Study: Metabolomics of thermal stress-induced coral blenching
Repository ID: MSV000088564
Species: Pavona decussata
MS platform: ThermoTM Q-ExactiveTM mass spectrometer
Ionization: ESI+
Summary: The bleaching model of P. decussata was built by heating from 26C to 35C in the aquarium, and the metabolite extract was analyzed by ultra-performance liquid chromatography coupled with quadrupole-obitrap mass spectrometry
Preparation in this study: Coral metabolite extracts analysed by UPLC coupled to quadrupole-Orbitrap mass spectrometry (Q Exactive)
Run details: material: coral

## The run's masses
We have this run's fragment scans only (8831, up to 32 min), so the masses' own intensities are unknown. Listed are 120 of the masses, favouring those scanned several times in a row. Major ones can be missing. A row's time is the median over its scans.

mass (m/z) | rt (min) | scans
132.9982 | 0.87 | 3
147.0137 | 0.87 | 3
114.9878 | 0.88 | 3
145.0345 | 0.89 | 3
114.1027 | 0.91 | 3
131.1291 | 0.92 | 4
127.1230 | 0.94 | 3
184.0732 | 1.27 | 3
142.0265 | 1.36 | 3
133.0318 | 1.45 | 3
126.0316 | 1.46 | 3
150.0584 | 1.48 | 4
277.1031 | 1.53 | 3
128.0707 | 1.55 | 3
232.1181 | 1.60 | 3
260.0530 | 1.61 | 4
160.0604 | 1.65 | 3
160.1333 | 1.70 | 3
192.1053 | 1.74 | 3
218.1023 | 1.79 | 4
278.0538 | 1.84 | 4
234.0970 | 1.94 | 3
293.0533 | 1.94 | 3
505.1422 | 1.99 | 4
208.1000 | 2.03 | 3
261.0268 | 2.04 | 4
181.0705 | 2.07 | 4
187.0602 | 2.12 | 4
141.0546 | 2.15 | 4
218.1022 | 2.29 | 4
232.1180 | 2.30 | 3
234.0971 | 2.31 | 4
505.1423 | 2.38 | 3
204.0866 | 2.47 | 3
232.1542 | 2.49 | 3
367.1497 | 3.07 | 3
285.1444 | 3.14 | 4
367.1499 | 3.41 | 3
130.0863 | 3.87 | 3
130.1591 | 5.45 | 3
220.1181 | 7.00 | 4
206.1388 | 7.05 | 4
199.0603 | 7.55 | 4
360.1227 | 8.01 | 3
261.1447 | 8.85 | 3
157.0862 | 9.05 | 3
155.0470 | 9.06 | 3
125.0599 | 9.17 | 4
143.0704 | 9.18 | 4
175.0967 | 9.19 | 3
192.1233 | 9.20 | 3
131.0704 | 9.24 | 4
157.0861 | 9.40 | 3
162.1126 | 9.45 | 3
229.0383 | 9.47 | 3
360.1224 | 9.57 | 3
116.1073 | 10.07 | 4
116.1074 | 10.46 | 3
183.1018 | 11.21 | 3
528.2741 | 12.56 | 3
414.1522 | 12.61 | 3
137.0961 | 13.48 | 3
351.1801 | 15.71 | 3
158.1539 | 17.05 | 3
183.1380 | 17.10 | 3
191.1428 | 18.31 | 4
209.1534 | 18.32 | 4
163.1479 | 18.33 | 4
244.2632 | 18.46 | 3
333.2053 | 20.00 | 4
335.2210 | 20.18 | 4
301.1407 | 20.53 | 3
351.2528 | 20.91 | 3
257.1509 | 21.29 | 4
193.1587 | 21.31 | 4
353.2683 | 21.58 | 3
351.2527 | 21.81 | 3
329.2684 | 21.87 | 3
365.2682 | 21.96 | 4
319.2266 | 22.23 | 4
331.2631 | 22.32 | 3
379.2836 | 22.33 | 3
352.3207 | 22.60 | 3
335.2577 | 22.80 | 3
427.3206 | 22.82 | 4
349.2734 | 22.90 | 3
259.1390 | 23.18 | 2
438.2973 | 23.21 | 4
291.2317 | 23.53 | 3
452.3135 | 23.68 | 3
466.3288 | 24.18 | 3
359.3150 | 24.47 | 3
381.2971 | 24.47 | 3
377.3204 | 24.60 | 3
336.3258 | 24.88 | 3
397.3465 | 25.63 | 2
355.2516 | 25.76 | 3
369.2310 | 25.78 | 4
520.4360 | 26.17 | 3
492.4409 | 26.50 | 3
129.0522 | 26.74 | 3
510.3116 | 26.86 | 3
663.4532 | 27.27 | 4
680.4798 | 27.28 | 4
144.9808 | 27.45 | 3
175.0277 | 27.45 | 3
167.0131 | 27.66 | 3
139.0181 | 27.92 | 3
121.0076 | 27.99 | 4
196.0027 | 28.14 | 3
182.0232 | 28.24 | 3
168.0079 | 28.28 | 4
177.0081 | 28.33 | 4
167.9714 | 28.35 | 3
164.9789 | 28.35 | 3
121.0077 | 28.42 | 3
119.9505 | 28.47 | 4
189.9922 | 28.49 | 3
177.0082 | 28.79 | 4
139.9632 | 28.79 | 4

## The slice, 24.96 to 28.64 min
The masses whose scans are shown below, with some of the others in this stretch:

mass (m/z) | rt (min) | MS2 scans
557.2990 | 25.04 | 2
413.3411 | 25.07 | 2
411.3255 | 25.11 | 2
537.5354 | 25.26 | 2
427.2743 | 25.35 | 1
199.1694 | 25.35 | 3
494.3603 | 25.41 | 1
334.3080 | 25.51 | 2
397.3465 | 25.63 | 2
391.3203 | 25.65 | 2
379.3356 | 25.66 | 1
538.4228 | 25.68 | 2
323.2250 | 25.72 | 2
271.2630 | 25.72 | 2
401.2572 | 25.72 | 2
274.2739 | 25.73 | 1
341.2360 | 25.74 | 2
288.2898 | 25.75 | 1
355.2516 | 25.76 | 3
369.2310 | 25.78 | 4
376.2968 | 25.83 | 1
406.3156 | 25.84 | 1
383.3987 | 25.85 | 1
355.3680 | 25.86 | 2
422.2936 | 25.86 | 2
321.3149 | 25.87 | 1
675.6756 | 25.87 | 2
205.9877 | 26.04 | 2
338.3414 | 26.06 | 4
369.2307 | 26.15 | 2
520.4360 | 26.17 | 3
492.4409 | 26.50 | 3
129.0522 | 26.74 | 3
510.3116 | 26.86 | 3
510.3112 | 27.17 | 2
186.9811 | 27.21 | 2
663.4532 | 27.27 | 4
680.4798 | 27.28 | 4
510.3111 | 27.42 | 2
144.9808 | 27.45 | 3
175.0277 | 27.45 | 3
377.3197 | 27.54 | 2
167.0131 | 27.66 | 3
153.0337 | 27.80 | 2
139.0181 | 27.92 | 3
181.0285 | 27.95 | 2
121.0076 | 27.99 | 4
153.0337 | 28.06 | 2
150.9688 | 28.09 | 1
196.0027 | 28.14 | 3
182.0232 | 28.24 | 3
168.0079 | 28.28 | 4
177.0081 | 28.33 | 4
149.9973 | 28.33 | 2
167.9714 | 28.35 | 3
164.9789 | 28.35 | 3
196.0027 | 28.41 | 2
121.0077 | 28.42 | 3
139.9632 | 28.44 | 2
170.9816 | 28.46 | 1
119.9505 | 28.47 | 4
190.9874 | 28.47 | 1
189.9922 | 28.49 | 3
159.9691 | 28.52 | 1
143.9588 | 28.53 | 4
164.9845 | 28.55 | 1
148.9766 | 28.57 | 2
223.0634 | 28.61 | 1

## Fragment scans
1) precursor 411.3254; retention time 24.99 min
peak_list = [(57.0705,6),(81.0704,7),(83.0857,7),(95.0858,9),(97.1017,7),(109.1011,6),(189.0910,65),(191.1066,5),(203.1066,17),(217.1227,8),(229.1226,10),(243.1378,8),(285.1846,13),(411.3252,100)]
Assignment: Ion formula C28H43O2+; adduct and structure open. Confidence 0.99. Likely class: Steroids and steroid derivatives.
Peak formulas, by exact mass:
- 411.3252 C28H43O2+ precursor
- 285.1846 C19H25O2+ (C9H18 lost)
- 243.1378 C16H19O2+ (C12H24 lost)
- 229.1226 C15H17O2+ (C13H26 lost)
- 217.1227 C14H17O2+ (C14H26 lost)
- 203.1066 C13H15O2+
- 191.1066 C12H15O2+
- 189.0910 C12H13O2+
- 109.1011 C8H13+
- 97.1017 C7H13+
- 95.0858 C7H11+
- 83.0857 C6H11+
- 81.0704 C6H9+
- 57.0705 C4H9+
Ranked candidates for C28H42O2 [M+H]+:
- CC(C)C(C)CCC(C)C1CCC2C3=C(CCC21C)C1(C)CCC(=O)CC1=CC3=O (in silico), p=8%
- CC(C)C(C)CCC(C)C1CCC2C3=CC(=O)C4=CC(=O)CCC4(C)C3CCC21C (in silico), p=5%
- C=C(CCC(C)C1CCC2C3CCC4=CC(O)=CC(=O)C4(C)C3CCC12C)C(C)C, p=5%
- other, p=82%

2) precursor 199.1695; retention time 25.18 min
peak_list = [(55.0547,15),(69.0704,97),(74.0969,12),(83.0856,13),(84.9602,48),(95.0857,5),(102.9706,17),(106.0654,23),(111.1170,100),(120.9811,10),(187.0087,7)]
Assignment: Ion formula C12H23O2+; adduct and structure open. Confidence 1.00.
Peak formulas, by exact mass:
- 111.1170 C8H15+ (C4H8O2 lost)
- 95.0857 C7H11+ (C5H12O2 lost)
- 83.0856 C6H11+ (C6H12O2 lost)
- 69.0704 C5H9+ (C7H14O2 lost)
- 55.0547 C4H7+ (C8H16O2 lost)
Ranked candidates:
- CC(C)C(=O)OCC(C)(C)C(O)C(C)C as [M+H-H2O]+, p=16%
- (1-hydroxy-2,2,4-trimethylpentan-3-yl) 2-methylpropanoate, CC(C)C(=O)OC(C(C)C)C(C)(C)CO as [M+H-H2O]+, p=7%
- [(Z)-oct-5-enyl] 2-methylpropanoate, CCC=CCCCCOC(=O)C(C)C as [M+H]+, p=4%
- other, p=73%

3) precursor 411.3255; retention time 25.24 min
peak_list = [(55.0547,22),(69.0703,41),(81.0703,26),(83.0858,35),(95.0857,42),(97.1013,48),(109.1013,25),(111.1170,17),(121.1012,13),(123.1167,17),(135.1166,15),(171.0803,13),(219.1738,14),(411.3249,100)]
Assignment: Ion formula C28H43O2+; adduct and structure open. Confidence 0.99. Likely class: Steroids and steroid derivatives.
Peak formulas, by exact mass:
- 411.3249 C28H43O2+ precursor
- 219.1738 C15H23O+ (C13H20O lost)
- 171.0803 C12H11O+
- 135.1166 C10H15+
- 123.1167 C9H15+
- 121.1012 C9H13+
- 111.1170 C8H15+
- 109.1013 C8H13+
- 97.1013 C7H13+
- 95.0857 C7H11+
- 83.0858 C6H11+
- 81.0703 C6H9+
- 69.0703 C5H9+
- 55.0547 C4H7+

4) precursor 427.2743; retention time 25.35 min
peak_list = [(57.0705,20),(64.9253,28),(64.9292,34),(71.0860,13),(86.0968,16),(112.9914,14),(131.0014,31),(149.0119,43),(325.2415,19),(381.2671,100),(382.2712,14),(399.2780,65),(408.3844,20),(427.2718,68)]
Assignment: Low-mass fragments fit 86.0968 C5H12N+, 71.0860 C5H11+, 57.0705 C4H9+. No confident formula. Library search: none.

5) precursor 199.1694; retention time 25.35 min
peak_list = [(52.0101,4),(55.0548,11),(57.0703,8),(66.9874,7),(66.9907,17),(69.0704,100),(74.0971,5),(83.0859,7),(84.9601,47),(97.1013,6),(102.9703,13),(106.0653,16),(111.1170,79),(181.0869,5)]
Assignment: Ion formula C12H23O2+; adduct and structure open. Confidence 1.00.
Peak formulas, by exact mass:
- 111.1170 C8H15+ (C4H8O2 lost)
- 97.1013 C7H13+ (C5H10O2 lost)
- 83.0859 C6H11+ (C6H12O2 lost)
- 69.0704 C5H9+ (C7H14O2 lost)
- 57.0703 C4H9+ (C8H14O2 lost)
- 55.0548 C4H7+ (C8H16O2 lost)
Ranked candidates:
- CC(C)C(=O)OCC(C)(C)C(O)C(C)C as [M+H-H2O]+, p=16%
- (1-hydroxy-2,2,4-trimethylpentan-3-yl) 2-methylpropanoate, CC(C)C(=O)OC(C(C)C)C(C)(C)CO as [M+H-H2O]+, p=7%
- [(Z)-oct-5-enyl] 2-methylpropanoate, CCC=CCCCCOC(=O)C(C)C as [M+H]+, p=4%
- other, p=73%

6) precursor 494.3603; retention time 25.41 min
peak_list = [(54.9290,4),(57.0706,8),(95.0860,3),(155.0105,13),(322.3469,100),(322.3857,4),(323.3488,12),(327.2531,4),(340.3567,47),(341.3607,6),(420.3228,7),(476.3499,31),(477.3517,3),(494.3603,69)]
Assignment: Level 3: C25H52NO6P | [M+H]+ | LPE O-20:1 or isomer.
Peak formulas, by exact mass:
- 494.3603 C25H53NO6P+ precursor
- 476.3499 C25H51NO5P+ (H2O lost)
- 420.3228 C22H47NO4P+ (C3H6O2 lost)
- 340.3567 C22H46NO+ (C3H7O5P lost)
- 322.3469 C22H44N+ (C3H9O6P lost)
- 155.0105 C3H8O5P+

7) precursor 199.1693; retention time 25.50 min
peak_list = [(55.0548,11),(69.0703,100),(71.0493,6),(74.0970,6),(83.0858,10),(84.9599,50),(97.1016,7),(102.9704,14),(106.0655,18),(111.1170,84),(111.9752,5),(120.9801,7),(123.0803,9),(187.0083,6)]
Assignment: Ion formula C12H23O2+; adduct and structure open. Confidence 1.00.
Peak formulas, by exact mass:
- 111.1170 C8H15+ (C4H8O2 lost)
- 97.1016 C7H13+ (C5H10O2 lost)
- 83.0858 C6H11+ (C6H12O2 lost)
- 71.0493 C4H7O+ (C8H16O lost)
- 69.0703 C5H9+ (C7H14O2 lost)
- 55.0548 C4H7+ (C8H16O2 lost)
Ranked candidates:
- CC(C)C(=O)OCC(C)(C)C(O)C(C)C as [M+H-H2O]+, p=16%
- (1-hydroxy-2,2,4-trimethylpentan-3-yl) 2-methylpropanoate, CC(C)C(=O)OC(C(C)C)C(C)(C)CO as [M+H-H2O]+, p=7%
- [(Z)-oct-5-enyl] 2-methylpropanoate, CCC=CCCCCOC(=O)C(C)C as [M+H]+, p=4%
- other, p=73%

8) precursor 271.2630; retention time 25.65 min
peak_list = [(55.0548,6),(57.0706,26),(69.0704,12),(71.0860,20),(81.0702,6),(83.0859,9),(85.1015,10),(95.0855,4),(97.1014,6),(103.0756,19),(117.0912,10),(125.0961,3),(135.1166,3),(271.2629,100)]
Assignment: Ion formula C17H35O2+; adduct and structure open. Confidence 1.00. Likely class: Fatty Acyls.
Peak formulas, by exact mass:
- 271.2629 C17H35O2+ precursor
- 135.1166 C10H15+
- 125.0961 C8H13O+
- 117.0912 C6H13O2+ (C11H22 lost)
- 103.0756 C5H11O2+ (C12H24 lost)
- 97.1014 C7H13+ (C10H22O2 lost)
- 95.0855 C7H11+
- 85.1015 C6H13+ (C11H22O2 lost)
- 83.0859 C6H11+ (C11H24O2 lost)
- 81.0702 C6H9+
- 71.0860 C5H11+
- 69.0704 C5H9+
- 57.0706 C4H9+
- 55.0548 C4H7+

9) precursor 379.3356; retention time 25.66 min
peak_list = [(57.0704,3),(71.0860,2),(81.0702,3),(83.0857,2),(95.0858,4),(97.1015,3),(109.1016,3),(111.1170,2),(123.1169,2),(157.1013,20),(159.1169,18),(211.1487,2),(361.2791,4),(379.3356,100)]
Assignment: Ion formula C28H43+; adduct and structure open. Confidence 0.93.
Peak formulas, by exact mass:
- 379.3356 C28H43+ precursor
- 211.1487 C16H19+ (C12H24 lost)
- 159.1169 C12H15+
- 157.1013 C12H13+
- 123.1169 C9H15+
- 111.1170 C8H15+
- 109.1016 C8H13+
- 97.1015 C7H13+
- 95.0858 C7H11+
- 83.0857 C6H11+
- 81.0702 C6H9+
- 71.0860 C5H11+
- 57.0704 C4H9+
Ranked candidates:
- Cc1c2c(cc3c1CCC1(C)C3CCC1C(C)CCC(C)C(C)C)CC(O)CC2 as [M+H-H2O]+, p=11%
- CC(C)C(C)CCC(C)C1CCC2C3=C(CCC21C)C1(C)CCC(O)CC1=CC3O as [M+H-2H2O]+ (in silico), p=5%
- other, p=84%

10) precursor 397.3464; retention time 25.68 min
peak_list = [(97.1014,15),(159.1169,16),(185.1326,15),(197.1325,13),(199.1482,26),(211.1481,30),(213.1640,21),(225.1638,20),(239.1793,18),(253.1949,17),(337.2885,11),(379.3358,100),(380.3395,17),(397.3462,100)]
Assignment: Ion formula C28H45O+; adduct and structure open. Confidence 1.00. Likely class: Steroids and steroid derivatives.
Peak formulas, by exact mass:
- 397.3462 C28H45O+ precursor
- 379.3358 C28H43+ (H2O lost)
- 337.2885 C25H37+ (C3H8O lost)
- 253.1949 C19H25+ (C9H20O lost)
- 239.1793 C18H23+ (C10H22O lost)
- 225.1638 C17H21+ (C11H24O lost)
- 213.1640 C16H21+ (C12H24O lost)
- 211.1481 C16H19+ (C12H26O lost)
- 199.1482 C15H19+ (C13H26O lost)
- 197.1325 C15H17+
- 185.1326 C14H17+
- 159.1169 C12H15+
- 97.1014 C7H13+

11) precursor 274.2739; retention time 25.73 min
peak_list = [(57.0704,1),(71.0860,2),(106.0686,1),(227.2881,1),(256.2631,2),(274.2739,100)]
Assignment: Ion formula C16H36NO2+; adduct and structure open. Confidence 1.00.
Peak formulas, by exact mass:
- 274.2739 C16H36NO2+ precursor
- 256.2631 C16H34NO+ (H2O lost)
- 71.0860 C5H11+
- 57.0704 C4H9+

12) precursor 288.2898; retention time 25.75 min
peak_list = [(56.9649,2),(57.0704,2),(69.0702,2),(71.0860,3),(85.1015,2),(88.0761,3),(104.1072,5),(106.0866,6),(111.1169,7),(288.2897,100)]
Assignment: Ion formula C17H38NO2+; adduct and structure open. Confidence 1.00.
Peak formulas, by exact mass:
- 288.2897 C17H38NO2+ precursor
- 111.1169 C8H15+
- 85.1015 C6H13+
- 71.0860 C5H11+
- 69.0702 C5H9+
- 57.0704 C4H9+

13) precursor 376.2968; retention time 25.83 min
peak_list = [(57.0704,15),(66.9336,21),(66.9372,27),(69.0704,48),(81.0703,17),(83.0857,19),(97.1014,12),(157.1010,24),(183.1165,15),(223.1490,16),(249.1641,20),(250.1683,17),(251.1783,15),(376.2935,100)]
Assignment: Low-mass fragments fit 157.1010 C12H13+, 97.1014 C7H13+, 83.0857 C6H11+, 81.0703 C6H9+, 69.0704 C5H9+, 57.0704 C4H9+. No confident formula. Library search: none.

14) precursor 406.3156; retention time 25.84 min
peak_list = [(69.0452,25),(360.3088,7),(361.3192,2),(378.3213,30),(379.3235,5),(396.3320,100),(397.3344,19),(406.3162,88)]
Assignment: Mass differences fit CO to 378.3213. Low-mass fragments fit 69.0452 C3H5N2+. No confident formula. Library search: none.

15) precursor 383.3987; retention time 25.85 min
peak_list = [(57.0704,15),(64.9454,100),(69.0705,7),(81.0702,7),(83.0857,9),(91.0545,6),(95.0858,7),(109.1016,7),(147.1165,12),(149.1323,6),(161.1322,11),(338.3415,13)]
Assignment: Mass differences fit C2H7N to 338.3415. Low-mass fragments fit 161.1322 C12H17+, 149.1323 C11H17+, 147.1165 C11H15+, 109.1016 C8H13+, 95.0858 C7H11+, 91.0545 C7H7+, 83.0857 C6H11+, 81.0702 C6H9+, 69.0705 C5H9+, 57.0704 C4H9+. No confident formula. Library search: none.

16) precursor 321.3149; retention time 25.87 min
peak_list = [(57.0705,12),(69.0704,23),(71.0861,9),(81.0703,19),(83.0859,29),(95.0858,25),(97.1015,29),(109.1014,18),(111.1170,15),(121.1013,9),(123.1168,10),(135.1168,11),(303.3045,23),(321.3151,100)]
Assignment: Ion formula C22H41O+; adduct and structure open. Confidence 1.00. Likely class: Fatty Acyls. May be an in-source fragment.
Peak formulas, by exact mass:
- 321.3151 C22H41O+ precursor
- 303.3045 C22H39+ (H2O lost)
- 135.1168 C10H15+ (C12H26O lost)
- 123.1168 C9H15+ (C13H26O lost)
- 121.1013 C9H13+
- 111.1170 C8H15+
- 109.1014 C8H13+
- 97.1015 C7H13+
- 95.0858 C7H11+
- 83.0859 C6H11+
- 81.0703 C6H9+
- 71.0861 C5H11+
- 69.0704 C5H9+
- 57.0705 C4H9+

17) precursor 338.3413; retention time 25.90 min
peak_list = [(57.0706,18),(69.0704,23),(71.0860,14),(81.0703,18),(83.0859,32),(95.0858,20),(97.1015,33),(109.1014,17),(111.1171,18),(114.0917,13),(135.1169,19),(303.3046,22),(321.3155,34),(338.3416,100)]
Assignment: Ion formula C22H44NO+; adduct and structure open. May be an in-source fragment. Confidence 1.00.
Peak formulas, by exact mass:
- 338.3416 C22H44NO+ precursor
- 321.3155 C22H41O+ (NH3 lost)
- 303.3046 C22H39+ (H2O + NH3 lost)
- 135.1169 C10H15+
- 114.0917 C6H12NO+
- 111.1171 C8H15+
- 109.1014 C8H13+
- 97.1015 C7H13+
- 95.0858 C7H11+
- 83.0859 C6H11+
- 81.0703 C6H9+
- 71.0860 C5H11+
- 69.0704 C5H9+
- 57.0706 C4H9+

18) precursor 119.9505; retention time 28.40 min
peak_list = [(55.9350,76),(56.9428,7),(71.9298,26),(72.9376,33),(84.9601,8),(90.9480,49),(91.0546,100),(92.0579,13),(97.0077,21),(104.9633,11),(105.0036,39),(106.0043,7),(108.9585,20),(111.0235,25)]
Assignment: Probably not a sample metabolite as such: iron adduct ion, FeCH4O3+. Confidence 0.97.

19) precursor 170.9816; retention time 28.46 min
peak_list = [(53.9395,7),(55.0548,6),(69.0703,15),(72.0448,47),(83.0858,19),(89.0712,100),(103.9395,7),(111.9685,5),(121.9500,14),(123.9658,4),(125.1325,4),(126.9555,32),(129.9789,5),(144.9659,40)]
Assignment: No confident formula. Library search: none.

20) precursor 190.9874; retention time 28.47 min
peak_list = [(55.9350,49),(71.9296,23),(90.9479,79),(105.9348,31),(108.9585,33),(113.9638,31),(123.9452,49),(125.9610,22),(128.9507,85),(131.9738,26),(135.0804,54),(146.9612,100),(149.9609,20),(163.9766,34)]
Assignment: Likely inorganic or metal-containing ion. Confidence 0.80.

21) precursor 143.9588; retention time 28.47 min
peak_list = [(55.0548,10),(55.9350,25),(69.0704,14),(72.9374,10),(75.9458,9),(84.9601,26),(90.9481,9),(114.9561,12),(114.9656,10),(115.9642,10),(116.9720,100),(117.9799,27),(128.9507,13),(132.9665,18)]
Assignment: Likely inorganic or metal-containing ion. Confidence 0.80.

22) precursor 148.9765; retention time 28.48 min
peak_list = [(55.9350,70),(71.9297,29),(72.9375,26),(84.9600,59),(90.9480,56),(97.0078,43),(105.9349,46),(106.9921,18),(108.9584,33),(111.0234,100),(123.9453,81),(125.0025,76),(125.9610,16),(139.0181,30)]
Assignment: Likely inorganic or metal-containing ion. Confidence 0.80.

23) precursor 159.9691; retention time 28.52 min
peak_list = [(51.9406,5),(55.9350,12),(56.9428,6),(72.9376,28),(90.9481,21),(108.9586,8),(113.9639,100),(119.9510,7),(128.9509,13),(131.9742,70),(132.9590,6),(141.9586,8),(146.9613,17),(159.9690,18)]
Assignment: Likely inorganic or metal-containing ion. Confidence 0.80.

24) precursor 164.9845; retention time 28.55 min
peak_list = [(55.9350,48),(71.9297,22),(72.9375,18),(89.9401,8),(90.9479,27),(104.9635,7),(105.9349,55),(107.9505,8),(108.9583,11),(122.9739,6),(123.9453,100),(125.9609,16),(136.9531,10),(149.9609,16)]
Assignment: Likely inorganic or metal-containing ion. Confidence 0.80.

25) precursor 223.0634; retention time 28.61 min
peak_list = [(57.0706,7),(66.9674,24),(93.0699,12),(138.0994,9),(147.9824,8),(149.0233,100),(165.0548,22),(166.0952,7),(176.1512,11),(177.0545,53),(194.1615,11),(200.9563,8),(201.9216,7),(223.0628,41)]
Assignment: Low-mass fragments fit 93.0699 C7H9+, 57.0706 C4H9+. No confident formula. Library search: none.

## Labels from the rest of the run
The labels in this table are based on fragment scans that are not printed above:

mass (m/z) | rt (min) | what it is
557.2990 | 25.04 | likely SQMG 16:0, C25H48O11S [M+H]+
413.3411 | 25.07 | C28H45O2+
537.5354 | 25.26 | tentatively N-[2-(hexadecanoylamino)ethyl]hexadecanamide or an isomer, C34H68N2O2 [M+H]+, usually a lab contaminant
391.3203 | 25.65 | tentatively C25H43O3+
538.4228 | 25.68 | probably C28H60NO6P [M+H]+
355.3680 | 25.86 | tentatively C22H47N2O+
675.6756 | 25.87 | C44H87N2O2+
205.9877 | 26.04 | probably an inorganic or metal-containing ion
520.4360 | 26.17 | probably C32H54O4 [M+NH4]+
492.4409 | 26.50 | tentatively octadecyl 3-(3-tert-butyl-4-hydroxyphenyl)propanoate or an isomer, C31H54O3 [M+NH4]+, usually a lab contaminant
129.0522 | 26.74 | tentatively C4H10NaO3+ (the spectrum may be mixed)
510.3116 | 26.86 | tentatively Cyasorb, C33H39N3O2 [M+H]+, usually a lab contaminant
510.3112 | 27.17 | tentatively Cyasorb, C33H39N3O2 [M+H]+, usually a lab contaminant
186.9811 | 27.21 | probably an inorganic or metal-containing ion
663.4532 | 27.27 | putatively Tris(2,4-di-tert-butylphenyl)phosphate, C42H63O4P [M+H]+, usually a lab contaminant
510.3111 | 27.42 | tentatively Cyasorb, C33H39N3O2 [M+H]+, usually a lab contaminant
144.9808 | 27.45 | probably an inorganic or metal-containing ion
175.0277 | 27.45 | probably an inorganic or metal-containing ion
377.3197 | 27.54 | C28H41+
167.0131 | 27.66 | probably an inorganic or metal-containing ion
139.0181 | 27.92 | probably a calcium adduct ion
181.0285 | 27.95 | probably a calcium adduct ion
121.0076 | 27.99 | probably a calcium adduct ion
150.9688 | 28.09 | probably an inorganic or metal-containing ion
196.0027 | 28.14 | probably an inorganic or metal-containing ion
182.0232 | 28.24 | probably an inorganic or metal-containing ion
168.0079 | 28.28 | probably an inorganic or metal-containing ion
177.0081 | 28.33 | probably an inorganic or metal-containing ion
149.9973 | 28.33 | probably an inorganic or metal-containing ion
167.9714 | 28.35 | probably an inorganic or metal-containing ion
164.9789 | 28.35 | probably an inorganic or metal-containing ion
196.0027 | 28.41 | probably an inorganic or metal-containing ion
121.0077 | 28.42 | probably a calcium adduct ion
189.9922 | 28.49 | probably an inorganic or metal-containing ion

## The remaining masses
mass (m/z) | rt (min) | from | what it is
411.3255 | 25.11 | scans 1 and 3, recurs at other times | C28H43O2+ (perhaps background, or a peak's tail)
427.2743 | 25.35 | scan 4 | unlabelled
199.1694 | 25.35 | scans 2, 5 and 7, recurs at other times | C12H23O2+ (perhaps background, or a peak's tail)
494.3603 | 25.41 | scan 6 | tentatively LPE O-20:1 or an isomer, C25H52NO6P [M+H]+
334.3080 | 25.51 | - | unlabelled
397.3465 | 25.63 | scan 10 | C28H45O+
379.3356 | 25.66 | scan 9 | C28H43+
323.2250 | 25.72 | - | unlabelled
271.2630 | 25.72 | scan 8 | C17H35O2+
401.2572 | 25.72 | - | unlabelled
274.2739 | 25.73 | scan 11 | C16H36NO2+
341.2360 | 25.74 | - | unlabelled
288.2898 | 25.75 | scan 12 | C17H38NO2+
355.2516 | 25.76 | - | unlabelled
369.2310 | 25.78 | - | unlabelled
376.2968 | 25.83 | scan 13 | unlabelled
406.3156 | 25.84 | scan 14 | unlabelled
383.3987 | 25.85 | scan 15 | unlabelled
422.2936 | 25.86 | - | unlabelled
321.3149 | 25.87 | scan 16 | C22H41O+
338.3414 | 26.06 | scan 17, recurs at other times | C22H44NO+ (perhaps background, or a peak's tail)
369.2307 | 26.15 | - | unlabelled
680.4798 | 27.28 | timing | probably [M+NH4]+ of the molecule that gives 663.4532 (putatively Tris(2,4-di-tert-butylphenyl)phosphate), usually a lab contaminant
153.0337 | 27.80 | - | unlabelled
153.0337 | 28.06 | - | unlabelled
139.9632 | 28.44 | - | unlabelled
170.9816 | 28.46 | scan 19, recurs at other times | unlabelled (perhaps background, or a peak's tail)
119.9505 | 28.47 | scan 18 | probably an iron adduct ion
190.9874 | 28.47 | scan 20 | probably an inorganic or metal-containing ion
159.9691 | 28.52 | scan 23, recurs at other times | probably an inorganic or metal-containing ion (perhaps background, or a peak's tail)
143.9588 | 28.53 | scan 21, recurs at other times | probably an inorganic or metal-containing ion (perhaps background, or a peak's tail)
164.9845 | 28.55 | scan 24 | probably an inorganic or metal-containing ion
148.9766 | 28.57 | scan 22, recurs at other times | probably an inorganic or metal-containing ion (perhaps background, or a peak's tail)
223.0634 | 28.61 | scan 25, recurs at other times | unlabelled (perhaps background, or a peak's tail)

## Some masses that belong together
- At 27.27 min, 2 masses probably come from one molecule, putatively Tris(2,4-di-tert-butylphenyl)phosphate (C42H63O4P), usually a lab contaminant: 663.4532 [M+H]+ and 680.4798 [M+NH4]+.